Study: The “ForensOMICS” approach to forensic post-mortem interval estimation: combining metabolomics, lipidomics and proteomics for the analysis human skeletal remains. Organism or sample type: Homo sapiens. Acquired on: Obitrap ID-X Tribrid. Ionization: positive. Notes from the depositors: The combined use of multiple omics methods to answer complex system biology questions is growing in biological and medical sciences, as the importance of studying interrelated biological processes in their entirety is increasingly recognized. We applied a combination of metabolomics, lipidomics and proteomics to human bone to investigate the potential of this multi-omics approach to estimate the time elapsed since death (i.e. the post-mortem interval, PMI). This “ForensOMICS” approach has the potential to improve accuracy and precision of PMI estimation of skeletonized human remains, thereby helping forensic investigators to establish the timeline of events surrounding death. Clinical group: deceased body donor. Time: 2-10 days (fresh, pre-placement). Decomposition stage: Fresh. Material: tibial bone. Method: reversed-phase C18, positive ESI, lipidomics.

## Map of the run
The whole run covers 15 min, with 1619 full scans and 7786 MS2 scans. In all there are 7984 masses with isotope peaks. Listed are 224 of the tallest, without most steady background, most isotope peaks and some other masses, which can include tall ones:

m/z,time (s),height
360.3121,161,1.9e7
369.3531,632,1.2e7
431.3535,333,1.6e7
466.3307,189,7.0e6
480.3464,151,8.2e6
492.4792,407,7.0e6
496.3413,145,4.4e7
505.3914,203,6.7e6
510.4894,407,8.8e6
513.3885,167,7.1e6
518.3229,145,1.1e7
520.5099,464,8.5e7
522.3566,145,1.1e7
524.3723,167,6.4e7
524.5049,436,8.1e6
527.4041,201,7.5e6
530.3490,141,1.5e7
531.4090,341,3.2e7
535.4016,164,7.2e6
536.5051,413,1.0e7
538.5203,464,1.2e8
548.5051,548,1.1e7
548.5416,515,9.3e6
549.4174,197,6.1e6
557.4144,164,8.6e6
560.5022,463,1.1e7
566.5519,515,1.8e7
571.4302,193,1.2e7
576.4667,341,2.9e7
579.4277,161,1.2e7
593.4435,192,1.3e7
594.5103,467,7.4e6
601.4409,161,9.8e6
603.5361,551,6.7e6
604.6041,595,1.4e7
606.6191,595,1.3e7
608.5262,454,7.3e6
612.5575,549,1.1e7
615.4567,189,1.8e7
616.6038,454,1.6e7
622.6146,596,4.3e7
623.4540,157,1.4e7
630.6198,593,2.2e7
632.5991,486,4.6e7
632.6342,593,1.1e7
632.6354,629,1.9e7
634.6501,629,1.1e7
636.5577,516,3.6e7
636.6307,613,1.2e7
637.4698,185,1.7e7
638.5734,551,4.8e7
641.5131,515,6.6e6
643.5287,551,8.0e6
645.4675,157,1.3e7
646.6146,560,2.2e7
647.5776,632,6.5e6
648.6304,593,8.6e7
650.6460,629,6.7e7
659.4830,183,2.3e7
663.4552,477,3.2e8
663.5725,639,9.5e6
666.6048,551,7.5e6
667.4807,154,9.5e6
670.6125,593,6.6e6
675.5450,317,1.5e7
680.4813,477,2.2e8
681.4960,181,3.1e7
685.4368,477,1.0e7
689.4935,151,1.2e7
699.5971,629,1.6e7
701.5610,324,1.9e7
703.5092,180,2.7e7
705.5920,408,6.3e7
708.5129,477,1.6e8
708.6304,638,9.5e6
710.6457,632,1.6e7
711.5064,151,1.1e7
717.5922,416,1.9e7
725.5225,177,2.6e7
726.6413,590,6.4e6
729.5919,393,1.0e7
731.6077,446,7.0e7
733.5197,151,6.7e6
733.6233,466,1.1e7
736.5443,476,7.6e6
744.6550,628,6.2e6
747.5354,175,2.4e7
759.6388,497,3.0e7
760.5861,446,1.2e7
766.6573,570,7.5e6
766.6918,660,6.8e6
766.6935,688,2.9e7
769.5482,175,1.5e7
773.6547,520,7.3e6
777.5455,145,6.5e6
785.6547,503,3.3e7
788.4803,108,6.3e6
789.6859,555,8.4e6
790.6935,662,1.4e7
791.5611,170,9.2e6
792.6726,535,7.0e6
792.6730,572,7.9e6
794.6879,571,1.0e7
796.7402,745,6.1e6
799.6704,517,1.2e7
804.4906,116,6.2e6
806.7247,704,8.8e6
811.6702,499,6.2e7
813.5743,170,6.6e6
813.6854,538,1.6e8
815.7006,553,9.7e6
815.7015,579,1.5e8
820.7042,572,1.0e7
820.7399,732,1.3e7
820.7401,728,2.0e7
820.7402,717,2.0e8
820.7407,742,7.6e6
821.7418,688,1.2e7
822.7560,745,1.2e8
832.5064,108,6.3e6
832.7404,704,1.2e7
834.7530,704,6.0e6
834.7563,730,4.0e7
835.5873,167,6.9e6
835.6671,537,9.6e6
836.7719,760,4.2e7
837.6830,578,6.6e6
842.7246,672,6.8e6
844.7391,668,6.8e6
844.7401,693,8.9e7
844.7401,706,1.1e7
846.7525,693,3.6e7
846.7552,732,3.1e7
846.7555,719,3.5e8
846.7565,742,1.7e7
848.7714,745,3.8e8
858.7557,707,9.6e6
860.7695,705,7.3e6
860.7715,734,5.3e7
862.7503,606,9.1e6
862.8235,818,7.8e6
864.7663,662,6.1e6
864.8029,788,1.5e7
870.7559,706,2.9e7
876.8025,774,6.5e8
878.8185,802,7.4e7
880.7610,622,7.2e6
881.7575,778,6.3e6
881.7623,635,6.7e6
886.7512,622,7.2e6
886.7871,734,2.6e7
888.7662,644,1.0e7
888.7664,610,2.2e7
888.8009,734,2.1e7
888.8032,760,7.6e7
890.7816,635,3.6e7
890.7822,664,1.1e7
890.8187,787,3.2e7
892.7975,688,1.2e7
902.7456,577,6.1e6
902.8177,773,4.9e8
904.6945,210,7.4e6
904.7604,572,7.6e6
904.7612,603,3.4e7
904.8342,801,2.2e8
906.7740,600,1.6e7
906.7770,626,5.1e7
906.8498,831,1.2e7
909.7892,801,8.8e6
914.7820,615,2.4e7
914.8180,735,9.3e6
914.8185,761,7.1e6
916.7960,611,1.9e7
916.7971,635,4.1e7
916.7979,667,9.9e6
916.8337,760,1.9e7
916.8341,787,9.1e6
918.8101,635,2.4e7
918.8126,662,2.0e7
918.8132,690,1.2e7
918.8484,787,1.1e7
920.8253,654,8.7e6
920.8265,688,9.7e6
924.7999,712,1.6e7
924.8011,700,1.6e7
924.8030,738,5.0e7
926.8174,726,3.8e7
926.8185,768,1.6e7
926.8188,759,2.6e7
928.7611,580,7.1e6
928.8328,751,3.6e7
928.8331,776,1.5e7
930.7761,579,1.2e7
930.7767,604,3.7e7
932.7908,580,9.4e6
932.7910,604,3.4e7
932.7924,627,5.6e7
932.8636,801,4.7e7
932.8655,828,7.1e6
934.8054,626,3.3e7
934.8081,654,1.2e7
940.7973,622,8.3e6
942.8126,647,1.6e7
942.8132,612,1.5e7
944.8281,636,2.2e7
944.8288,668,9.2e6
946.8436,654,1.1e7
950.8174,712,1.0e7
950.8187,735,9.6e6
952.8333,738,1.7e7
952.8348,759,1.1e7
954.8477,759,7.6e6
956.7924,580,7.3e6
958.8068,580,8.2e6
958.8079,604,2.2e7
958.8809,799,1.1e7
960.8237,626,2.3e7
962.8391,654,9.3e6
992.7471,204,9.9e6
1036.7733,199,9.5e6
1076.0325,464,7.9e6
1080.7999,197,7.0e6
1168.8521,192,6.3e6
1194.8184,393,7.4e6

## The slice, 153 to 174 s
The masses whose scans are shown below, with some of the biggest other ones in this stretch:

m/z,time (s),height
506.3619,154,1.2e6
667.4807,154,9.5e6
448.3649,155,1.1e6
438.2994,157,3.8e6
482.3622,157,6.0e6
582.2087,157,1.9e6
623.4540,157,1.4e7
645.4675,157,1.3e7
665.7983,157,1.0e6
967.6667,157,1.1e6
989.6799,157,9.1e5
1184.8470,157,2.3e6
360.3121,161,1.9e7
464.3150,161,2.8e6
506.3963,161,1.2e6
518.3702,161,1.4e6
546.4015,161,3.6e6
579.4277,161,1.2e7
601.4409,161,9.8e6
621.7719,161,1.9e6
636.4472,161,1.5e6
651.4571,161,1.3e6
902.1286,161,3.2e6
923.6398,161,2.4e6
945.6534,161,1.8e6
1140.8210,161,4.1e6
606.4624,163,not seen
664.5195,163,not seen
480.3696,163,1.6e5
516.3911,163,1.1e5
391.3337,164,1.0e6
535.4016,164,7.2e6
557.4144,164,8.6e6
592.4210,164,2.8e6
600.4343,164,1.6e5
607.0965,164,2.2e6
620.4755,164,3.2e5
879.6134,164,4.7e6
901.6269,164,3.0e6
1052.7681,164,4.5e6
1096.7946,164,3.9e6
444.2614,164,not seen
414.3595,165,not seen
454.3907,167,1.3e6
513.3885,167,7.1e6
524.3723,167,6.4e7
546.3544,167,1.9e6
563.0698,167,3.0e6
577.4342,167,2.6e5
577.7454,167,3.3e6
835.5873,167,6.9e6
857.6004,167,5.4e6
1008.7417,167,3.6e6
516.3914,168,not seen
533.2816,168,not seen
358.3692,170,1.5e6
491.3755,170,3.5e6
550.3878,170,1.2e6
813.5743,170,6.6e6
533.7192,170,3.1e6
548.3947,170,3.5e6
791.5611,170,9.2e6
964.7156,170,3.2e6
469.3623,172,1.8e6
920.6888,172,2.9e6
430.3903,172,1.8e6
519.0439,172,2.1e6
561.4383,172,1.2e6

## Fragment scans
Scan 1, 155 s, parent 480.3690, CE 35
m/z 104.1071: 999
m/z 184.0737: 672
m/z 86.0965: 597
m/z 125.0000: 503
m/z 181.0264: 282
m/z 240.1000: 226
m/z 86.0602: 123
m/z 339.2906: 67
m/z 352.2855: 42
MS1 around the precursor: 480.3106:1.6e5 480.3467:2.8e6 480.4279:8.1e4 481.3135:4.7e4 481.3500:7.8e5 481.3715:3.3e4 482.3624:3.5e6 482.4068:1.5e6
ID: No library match. No formula scored well. Small ions: 104.1071 C5H14NO+, 86.0965 C5H12N+, 86.0602 C4H8NO+. Possible markers: 104.1071 (choline). The spectrum may be mixed.

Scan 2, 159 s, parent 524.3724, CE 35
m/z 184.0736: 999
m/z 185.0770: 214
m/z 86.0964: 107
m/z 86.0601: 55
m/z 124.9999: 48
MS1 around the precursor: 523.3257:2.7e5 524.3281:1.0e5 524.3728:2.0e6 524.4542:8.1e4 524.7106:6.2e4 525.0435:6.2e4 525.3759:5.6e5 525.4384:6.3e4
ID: Ion formula C26H55NO7P+; adduct and structure open. Likely class: Glycerophospholipids.
Assigned peaks:
- m/z 86.0601 C4H8NO+
- m/z 86.0964 C5H12N+
- m/z 124.9999 C2H6O4P+
- m/z 184.0736 C5H15NO4P+

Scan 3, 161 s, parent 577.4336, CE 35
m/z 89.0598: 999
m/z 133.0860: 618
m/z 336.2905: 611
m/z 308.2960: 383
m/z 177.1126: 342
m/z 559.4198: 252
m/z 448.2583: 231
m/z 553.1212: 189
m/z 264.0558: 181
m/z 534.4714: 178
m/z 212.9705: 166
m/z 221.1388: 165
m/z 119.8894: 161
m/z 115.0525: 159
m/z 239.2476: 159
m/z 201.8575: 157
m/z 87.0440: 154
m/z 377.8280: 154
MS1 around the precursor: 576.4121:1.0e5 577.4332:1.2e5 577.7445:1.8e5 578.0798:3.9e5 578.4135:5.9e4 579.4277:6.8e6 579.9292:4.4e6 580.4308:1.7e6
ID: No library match. No formula scored well. Small ions: 89.0598 C4H9O2+, 87.0440 C4H7O2+. Possible markers: 89.0598 (polyethylene glycol unit). The spectrum may be mixed.

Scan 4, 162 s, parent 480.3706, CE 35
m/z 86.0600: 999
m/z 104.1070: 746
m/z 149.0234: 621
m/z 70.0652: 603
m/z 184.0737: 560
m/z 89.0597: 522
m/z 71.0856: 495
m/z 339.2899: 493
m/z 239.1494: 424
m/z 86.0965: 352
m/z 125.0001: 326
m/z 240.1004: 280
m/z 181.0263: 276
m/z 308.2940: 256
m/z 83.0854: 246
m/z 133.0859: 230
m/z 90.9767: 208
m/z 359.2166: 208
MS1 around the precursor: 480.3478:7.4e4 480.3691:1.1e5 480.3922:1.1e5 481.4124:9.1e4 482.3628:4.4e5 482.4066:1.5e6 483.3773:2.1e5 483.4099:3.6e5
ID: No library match. No formula scored well. Small ions: 104.1070 C5H14NO+, 89.0597 C4H9O2+, 86.0965 C5H12N+, 86.0600 C4H8NO+, 83.0854 C6H11+, 71.0856 C5H11+, 70.0652 C4H8N+. Possible markers: 104.1070 (choline), 89.0597 (polyethylene glycol unit), 70.0652 (proline immonium). The spectrum may be mixed.

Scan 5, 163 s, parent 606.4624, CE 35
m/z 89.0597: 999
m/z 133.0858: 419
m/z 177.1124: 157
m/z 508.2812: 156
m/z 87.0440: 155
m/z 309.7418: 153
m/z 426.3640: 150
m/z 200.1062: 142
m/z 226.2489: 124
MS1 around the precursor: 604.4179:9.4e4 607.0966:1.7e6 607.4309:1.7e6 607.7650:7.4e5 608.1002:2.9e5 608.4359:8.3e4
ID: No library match. No formula scored well. Small ions: 89.0597 C4H9O2+, 87.0440 C4H7O2+. Possible markers: 89.0597 (polyethylene glycol unit).

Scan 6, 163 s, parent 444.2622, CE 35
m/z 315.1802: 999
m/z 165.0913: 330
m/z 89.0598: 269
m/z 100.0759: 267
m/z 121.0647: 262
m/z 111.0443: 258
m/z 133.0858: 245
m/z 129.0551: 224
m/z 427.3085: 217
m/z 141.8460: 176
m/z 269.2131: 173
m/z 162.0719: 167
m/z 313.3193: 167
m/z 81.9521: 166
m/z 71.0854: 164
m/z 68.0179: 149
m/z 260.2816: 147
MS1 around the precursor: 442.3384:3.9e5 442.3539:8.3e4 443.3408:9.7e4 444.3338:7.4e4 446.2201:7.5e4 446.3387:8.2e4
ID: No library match. No formula scored well. Small ions: 165.0913 C10H13O2+, 129.0551 C6H9O3+, 121.0647 C8H9O+, 111.0443 C6H7O2+, 100.0759 C5H10NO+, 89.0598 C4H9O2+, 71.0854 C5H11+. Possible markers: 89.0598 (polyethylene glycol unit).

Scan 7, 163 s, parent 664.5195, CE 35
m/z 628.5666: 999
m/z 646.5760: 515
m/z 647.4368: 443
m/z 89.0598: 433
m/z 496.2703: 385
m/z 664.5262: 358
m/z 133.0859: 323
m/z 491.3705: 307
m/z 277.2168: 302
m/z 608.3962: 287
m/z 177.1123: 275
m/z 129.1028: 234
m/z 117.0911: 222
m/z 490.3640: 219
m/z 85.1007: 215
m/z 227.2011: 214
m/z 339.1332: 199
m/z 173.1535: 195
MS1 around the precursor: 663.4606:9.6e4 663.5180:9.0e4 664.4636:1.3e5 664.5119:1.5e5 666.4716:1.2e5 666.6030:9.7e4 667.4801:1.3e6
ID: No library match. No formula scored well. Small ions: 173.1535 C10H21O2+, 129.1028 C6H13N2O+, 117.0911 C6H13O2+, 89.0598 C4H9O2+, 85.1007 C6H13+. Possible markers: 89.0598 (polyethylene glycol unit).

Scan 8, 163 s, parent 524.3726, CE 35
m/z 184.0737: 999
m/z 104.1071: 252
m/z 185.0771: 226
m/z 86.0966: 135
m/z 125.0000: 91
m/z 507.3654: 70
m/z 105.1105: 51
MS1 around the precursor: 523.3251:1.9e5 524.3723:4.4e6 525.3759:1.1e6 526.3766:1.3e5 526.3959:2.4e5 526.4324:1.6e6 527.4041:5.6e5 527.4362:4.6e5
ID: Fragments are those of a lysophosphatidylcholine. Mass fits LPC 18:0, C26H54NO7P, as [M+H]+. The spectrum gives chain length, not branching or attachment site.
Assigned peaks:
- m/z 86.0966 C5H12N+
- m/z 104.1071 C5H14NO+
- m/z 125.0000 C2H6O4P+
- m/z 184.0737 C5H15NO4P+

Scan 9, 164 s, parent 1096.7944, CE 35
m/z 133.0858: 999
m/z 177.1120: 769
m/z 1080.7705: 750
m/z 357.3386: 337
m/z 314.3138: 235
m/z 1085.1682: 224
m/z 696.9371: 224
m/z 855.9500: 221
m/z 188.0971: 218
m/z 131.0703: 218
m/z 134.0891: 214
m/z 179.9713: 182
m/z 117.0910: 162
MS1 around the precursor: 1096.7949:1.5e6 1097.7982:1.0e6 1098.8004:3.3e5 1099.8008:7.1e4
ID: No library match. No formula scored well. Small ions: 131.0703 C6H11O3+, 117.0910 C6H13O2+.

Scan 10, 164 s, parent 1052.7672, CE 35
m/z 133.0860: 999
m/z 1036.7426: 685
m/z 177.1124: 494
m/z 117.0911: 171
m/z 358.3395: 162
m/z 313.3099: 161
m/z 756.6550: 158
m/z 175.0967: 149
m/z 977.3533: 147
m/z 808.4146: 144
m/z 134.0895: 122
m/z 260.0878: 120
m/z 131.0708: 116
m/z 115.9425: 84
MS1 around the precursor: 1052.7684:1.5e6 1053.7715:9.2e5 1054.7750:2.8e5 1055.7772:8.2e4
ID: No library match. No formula scored well. Small ions: 131.0708 C6H11O3+, 117.0911 C6H13O2+.

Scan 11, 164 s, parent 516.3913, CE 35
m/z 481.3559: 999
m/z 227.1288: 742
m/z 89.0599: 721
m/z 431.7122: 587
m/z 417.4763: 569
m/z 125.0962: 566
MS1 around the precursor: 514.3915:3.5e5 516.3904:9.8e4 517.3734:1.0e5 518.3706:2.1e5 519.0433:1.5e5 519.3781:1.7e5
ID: Ion formula probably C28H54NO7+. This scan alone may not settle the call.

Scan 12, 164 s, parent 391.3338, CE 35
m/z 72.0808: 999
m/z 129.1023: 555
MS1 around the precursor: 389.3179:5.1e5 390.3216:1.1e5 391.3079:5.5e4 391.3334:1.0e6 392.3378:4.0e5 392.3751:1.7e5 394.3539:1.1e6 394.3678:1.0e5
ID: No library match. Tentative formulas, best first: C24H43N2O2+ 0.31. Small ions: 129.1023 C6H13N2O+, 72.0808 C4H10N+.

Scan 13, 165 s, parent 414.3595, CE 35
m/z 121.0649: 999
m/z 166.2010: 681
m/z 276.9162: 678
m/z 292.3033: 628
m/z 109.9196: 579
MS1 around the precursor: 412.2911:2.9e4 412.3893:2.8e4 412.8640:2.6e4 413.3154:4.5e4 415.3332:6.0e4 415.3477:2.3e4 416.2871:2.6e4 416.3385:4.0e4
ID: Ion formula probably C24H48NO4+. This scan alone may not settle the call.

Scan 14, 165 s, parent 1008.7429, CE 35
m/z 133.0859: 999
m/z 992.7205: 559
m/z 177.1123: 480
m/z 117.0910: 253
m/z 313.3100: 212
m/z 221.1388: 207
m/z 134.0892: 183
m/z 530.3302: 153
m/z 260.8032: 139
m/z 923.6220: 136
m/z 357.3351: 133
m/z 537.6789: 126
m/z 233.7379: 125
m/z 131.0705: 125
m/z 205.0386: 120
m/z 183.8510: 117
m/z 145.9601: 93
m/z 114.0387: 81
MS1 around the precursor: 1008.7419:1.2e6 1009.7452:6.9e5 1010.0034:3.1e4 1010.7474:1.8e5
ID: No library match. No formula scored well. Small ions: 131.0705 C6H11O3+, 117.0910 C6H13O2+.

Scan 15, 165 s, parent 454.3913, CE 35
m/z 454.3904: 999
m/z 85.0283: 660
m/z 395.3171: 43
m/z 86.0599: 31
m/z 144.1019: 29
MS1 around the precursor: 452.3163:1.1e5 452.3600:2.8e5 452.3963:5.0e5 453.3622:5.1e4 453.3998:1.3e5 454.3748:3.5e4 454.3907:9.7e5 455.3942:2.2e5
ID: [M+H]+ of CAR 20:1, C27H51NO4 (rule-based lipid annotation).
Assigned peaks:
- m/z 85.0283 C4H5O2+
- m/z 86.0599 C4H8NO+
- m/z 144.1019 C7H14NO2+
- m/z 395.3171 C24H43O4+
- m/z 454.3904 precursor

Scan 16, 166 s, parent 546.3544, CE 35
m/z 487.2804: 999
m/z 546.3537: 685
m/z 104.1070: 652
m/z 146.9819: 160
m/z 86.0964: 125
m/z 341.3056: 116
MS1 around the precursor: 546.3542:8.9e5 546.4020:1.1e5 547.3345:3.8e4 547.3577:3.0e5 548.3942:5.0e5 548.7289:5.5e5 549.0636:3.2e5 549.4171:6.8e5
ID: Comes out with scan 8, and the two masses fit one molecule, C26H54NO7P, as [M+H]+ there and [M+Na]+ here. Lipid LPC 18:0 (C26H54NO7P, [M+Na]+), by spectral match. The spectrum gives chain length, not branching or attachment site. Class: lysophosphatidylcholine.
Assigned peaks:
- m/z 86.0964 C5H12N+
- m/z 104.1070 C5H14NO+
- m/z 146.9819 C2H5NaO4P+
- m/z 341.3056 C21H41O3+
- m/z 487.2804 C23H45NaO7P+
- m/z 546.3537 precursor

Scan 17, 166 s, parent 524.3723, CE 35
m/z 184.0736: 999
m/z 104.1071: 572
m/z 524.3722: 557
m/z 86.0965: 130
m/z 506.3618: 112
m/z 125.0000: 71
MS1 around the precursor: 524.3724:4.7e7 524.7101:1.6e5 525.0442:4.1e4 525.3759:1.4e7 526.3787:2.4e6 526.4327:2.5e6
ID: LPC 18:0, C26H54NO7P, [M+H]+; lysophosphatidylcholine by its class-specific fragments. The spectrum gives chain length, not branching or attachment site.
Assigned peaks:
- m/z 86.0965 C5H12N+
- m/z 104.1071 C5H14NO+
- m/z 125.0000 C2H6O4P+
- m/z 184.0736 C5H15NO4P+
- m/z 506.3618 C26H53NO6P+
- m/z 524.3722 precursor

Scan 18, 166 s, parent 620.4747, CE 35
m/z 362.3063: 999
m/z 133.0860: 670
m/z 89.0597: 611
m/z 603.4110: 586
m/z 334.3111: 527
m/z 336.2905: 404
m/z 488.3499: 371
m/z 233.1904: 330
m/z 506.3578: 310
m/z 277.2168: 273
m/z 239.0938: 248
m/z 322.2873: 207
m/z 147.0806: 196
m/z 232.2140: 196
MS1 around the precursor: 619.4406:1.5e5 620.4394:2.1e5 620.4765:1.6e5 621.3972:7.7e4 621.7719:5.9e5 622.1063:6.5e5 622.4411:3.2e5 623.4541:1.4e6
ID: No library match. No formula scored well. Small ions: 89.0597 C4H9O2+. Possible markers: 89.0597 (polyethylene glycol unit). The spectrum may be mixed.

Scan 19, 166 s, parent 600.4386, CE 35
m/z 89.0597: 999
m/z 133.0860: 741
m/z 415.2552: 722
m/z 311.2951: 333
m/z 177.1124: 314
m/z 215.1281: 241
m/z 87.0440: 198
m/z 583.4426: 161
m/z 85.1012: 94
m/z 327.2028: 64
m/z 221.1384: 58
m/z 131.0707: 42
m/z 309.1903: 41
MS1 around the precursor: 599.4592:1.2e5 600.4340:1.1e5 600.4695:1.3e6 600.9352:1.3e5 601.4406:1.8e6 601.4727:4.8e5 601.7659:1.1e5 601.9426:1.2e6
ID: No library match. No formula scored well. Small ions: 89.0597 C4H9O2+, 87.0440 C4H7O2+, 85.1012 C6H13+. Possible markers: 89.0597 (polyethylene glycol unit). The spectrum may be mixed.

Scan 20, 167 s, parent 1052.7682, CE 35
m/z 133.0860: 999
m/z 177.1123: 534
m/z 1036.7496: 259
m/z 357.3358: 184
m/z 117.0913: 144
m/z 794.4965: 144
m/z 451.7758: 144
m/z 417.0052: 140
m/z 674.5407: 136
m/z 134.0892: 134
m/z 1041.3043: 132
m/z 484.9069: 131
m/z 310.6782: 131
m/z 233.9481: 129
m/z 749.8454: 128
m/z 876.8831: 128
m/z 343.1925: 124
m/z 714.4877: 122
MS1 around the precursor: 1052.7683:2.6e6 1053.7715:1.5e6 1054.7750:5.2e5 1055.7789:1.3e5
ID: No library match. No formula scored well. Small ions: 117.0913 C6H13O2+.

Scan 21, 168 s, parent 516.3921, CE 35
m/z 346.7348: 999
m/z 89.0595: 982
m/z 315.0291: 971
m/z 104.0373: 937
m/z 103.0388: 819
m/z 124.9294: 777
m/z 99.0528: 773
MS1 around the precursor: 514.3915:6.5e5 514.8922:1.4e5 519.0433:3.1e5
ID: Ion formula probably C28H54NO7+. This scan alone may not settle the call. Much of the strong signal is not assigned to this ion.

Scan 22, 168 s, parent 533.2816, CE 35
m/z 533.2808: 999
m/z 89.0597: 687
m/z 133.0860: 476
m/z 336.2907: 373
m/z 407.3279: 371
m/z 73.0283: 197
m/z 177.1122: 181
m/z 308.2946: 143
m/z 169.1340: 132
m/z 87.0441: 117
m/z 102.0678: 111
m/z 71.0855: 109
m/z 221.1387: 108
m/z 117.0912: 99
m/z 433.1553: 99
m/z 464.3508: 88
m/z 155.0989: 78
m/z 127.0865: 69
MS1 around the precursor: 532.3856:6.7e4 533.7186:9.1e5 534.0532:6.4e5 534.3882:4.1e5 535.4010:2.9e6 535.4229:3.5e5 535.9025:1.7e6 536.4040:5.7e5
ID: C35H37N2O3+; most likely C35H36N2O3 as [M+H]+. No structure assigned. Likely class: Benzopyrans. This scan alone may not settle the call.
Assigned peaks:
- m/z 71.0855 C5H11+
- m/z 73.0283 C3H5O2+
- m/z 87.0441 C4H7O2+
- m/z 117.0912 C6H13O2+
- m/z 127.0865 C6H11N2O+
- m/z 169.1340 C9H17N2O+
- m/z 433.1553 C28H21N2O3+
- m/z 533.2808 precursor
Candidates for C35H36N2O3 [M+H]+, with the chance of each:
- 2-Anilino-3-methyl-6-(dibutylamino)fluoran, CCCCN(CCCC)c1ccc2c(c1)Oc1cc(C)c(Nc3ccccc3)cc1C21OC(=O)c2ccccc21, p=22%
- CCCCCCN(CC)c1ccc2c(c1)Oc1cc(C)c(Nc3ccccc3)cc1C21OC(=O)c2ccccc21, p=8%
- CCCCN(CCCC)c1ccc2c(c1)Oc1cc(Nc3ccccc3)c(C)cc1C21OC(=O)c2ccccc21, p=3%
- CCCCN(CCCC)c1ccc2c(c1)C1(OC(=O)c3ccccc31)c1cc(Nc3ccccc3)c(C)cc1O2, p=3%
- other, p=64%

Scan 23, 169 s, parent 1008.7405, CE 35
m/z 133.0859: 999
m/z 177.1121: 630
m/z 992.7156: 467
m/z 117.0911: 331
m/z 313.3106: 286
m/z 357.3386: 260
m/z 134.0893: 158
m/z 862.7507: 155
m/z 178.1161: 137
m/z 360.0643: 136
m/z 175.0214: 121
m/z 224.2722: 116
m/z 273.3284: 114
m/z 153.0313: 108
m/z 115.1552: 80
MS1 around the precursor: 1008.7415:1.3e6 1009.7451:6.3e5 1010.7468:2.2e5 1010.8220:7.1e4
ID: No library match. No formula scored well. Small ions: 117.0911 C6H13O2+.

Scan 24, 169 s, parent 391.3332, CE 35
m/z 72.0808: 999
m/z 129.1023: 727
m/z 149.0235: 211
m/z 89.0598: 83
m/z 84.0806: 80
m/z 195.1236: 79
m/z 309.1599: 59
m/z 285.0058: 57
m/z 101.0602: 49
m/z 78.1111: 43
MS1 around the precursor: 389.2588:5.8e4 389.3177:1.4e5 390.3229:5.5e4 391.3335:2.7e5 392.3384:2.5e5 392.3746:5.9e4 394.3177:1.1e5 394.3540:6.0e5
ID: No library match. No formula scored well. Small ions: 129.1023 C6H13N2O+, 89.0598 C4H9O2+, 84.0806 C5H10N+, 72.0808 C4H10N+.

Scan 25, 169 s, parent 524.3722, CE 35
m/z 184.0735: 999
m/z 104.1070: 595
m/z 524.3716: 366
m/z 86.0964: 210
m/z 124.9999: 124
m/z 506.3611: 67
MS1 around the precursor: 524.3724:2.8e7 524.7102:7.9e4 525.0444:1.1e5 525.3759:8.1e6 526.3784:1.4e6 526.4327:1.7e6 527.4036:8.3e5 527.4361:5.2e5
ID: lysophosphatidylcholine; LPC 18:0; C26H54NO7P; [M+H]+. Branching and the place of the chain on the backbone are not determined.
Assigned peaks:
- m/z 86.0964 C5H12N+
- m/z 104.1070 C5H14NO+
- m/z 124.9999 C2H6O4P+
- m/z 184.0735 C5H15NO4P+
- m/z 506.3611 C26H53NO6P+
- m/z 524.3716 precursor

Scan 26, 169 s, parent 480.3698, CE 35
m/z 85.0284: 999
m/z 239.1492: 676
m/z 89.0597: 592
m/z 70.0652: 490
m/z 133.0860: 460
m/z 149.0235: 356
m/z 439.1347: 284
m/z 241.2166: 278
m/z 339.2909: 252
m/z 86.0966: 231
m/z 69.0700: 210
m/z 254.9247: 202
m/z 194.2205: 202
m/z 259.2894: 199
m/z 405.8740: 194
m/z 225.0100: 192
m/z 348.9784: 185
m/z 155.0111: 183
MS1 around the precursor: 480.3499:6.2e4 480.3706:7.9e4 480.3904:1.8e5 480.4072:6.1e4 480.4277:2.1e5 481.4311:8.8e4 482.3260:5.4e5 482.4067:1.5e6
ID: Ion formula probably C28H50NO5+. This scan alone may not settle the call. The spectrum may be mixed.
Assigned peaks:
- m/z 69.0700 C5H9+
- m/z 85.0284 C4H5O2+
- m/z 149.0235 C8H5O3+
- m/z 241.2166 C15H29O2+

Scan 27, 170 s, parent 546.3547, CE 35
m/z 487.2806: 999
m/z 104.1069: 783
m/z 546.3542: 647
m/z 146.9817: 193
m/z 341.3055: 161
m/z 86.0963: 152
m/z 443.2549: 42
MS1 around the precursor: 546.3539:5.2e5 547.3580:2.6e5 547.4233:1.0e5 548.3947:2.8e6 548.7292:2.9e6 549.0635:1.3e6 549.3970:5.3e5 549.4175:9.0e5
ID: Comes out with scan 8, and the two masses fit one molecule, C26H54NO7P, as [M+H]+ there and [M+Na]+ here. LPC 18:0, C26H54NO7P, [M+Na]+ (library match). Branching and the place of the chain on the backbone are not determined. (lysophosphatidylcholine).
Assigned peaks:
- m/z 86.0963 C5H12N+
- m/z 104.1069 C5H14NO+
- m/z 146.9817 C2H5NaO4P+
- m/z 341.3055 C21H41O3+
- m/z 443.2549 C21H41NaO6P+
- m/z 487.2806 C23H45NaO7P+
- m/z 546.3542 precursor

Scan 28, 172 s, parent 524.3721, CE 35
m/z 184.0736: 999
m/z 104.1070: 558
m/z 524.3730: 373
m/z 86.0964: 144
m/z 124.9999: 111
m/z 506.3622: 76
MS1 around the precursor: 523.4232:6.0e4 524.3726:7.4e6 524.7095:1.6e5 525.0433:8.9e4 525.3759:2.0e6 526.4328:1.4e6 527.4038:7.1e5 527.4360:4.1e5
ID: Level 3: LPC 18:0 | C26H54NO7P | [M+H]+. Branching and the place of the chain on the backbone are not determined.
Assigned peaks:
- m/z 86.0964 C5H12N+
- m/z 104.1070 C5H14NO+
- m/z 124.9999 C2H6O4P+
- m/z 184.0736 C5H15NO4P+
- m/z 506.3622 C26H53NO6P+
- m/z 524.3730 precursor

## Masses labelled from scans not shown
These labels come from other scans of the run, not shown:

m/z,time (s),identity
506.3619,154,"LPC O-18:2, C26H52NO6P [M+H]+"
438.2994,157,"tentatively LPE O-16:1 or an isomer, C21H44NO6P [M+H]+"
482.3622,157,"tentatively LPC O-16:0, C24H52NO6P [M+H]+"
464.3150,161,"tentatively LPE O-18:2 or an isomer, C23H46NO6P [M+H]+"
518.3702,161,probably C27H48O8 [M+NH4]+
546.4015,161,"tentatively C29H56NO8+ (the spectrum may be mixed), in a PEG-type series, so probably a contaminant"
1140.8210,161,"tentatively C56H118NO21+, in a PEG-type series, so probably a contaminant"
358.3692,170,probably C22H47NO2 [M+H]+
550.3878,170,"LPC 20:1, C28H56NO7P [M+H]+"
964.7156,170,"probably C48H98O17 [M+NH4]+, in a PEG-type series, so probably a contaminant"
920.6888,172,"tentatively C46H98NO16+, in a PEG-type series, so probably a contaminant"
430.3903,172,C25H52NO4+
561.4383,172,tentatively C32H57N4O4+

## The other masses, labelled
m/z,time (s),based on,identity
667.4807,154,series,"probably an ethoxylated polymer, in a series with steps of C2H4O"
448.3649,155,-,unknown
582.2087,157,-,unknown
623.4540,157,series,"probably an ethoxylated polymer, in a series with steps of C2H4O"
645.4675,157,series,"probably an ethoxylated polymer, in a series with steps of C2H4O"
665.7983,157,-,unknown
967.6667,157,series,"probably an ethoxylated polymer, in a series with steps of C2H4O"
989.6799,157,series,"probably an ethoxylated polymer, in a series with steps of C2H4O"
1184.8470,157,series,"probably an ethoxylated polymer, in a series with steps of C2H4O"
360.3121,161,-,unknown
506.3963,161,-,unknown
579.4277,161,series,"probably an ethoxylated polymer, in a series with steps of C2H4O"
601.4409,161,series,"probably an ethoxylated polymer, in a series with steps of C2H4O"
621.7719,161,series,"probably an ethoxylated polymer, in a series with steps of C2H4O"
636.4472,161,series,"probably an ethoxylated polymer, in a series with steps of C2H4O"
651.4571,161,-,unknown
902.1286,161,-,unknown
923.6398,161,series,"probably an ethoxylated polymer, in a series with steps of C2H4O"
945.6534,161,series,"probably an ethoxylated polymer, in a series with steps of C2H4O"
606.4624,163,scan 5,unknown
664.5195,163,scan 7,unknown
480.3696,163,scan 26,tentatively C28H50NO5+ (the spectrum may be mixed)
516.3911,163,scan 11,tentatively C28H54NO7+
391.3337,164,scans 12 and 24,unknown
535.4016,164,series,"probably an ethoxylated polymer, in a series with steps of C2H4O"
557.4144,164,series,"probably an ethoxylated polymer, in a series with steps of C2H4O"
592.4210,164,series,"probably an ethoxylated polymer, in a series with steps of C2H4O"
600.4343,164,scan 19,unknown
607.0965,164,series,"probably an ethoxylated polymer, in a series with steps of C2H4O"
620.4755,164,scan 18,unknown
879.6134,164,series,"probably an ethoxylated polymer, in a series with steps of C2H4O"
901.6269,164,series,"probably an ethoxylated polymer, in a series with steps of C2H4O"
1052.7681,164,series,"probably an ethoxylated polymer, in a series with steps of C2H4O"
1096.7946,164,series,"probably an ethoxylated polymer, in a series with steps of C2H4O"
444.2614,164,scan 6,unknown
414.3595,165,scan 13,"tentatively C24H48NO4+ (not in the survey scan, so doubtful)"
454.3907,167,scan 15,"CAR 20:1, C27H51NO4 [M+H]+"
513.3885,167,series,"probably an ethoxylated polymer, in a series with steps of C2H4O"
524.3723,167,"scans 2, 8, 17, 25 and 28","LPC 18:0, C26H54NO7P [M+H]+"
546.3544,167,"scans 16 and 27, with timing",probably [M+Na]+ of the molecule that gives 524.3723 (LPC 18:0)
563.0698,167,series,"probably an ethoxylated polymer, in a series with steps of C2H4O"
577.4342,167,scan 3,unknown
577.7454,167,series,"probably an ethoxylated polymer, in a series with steps of C2H4O"
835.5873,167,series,"probably an ethoxylated polymer, in a series with steps of C2H4O"
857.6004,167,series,"probably an ethoxylated polymer, in a series with steps of C2H4O"
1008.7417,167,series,"probably an ethoxylated polymer, in a series with steps of C2H4O"
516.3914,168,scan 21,"tentatively C28H54NO7+ (the spectrum may be mixed) (not in the survey scan, so doubtful)"
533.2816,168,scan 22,"probably C35H36N2O3 [M+H]+ (not in the survey scan, so doubtful)"
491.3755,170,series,"probably an ethoxylated polymer, in a series with steps of C2H4O"
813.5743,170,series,"probably an ethoxylated polymer, in a series with steps of C2H4O"
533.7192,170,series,"probably an ethoxylated polymer, in a series with steps of C2H4O"
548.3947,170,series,"probably an ethoxylated polymer, in a series with steps of C2H4O"
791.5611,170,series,"probably an ethoxylated polymer, in a series with steps of C2H4O"
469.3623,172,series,"probably an ethoxylated polymer, in a series with steps of C2H4O"
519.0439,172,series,"probably an ethoxylated polymer, in a series with steps of C2H4O"

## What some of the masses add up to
- At 167 s, 2 masses probably come from one molecule, LPC 18:0 (C26H54NO7P): 524.3723 [M+H]+ and 546.3544 [M+Na]+.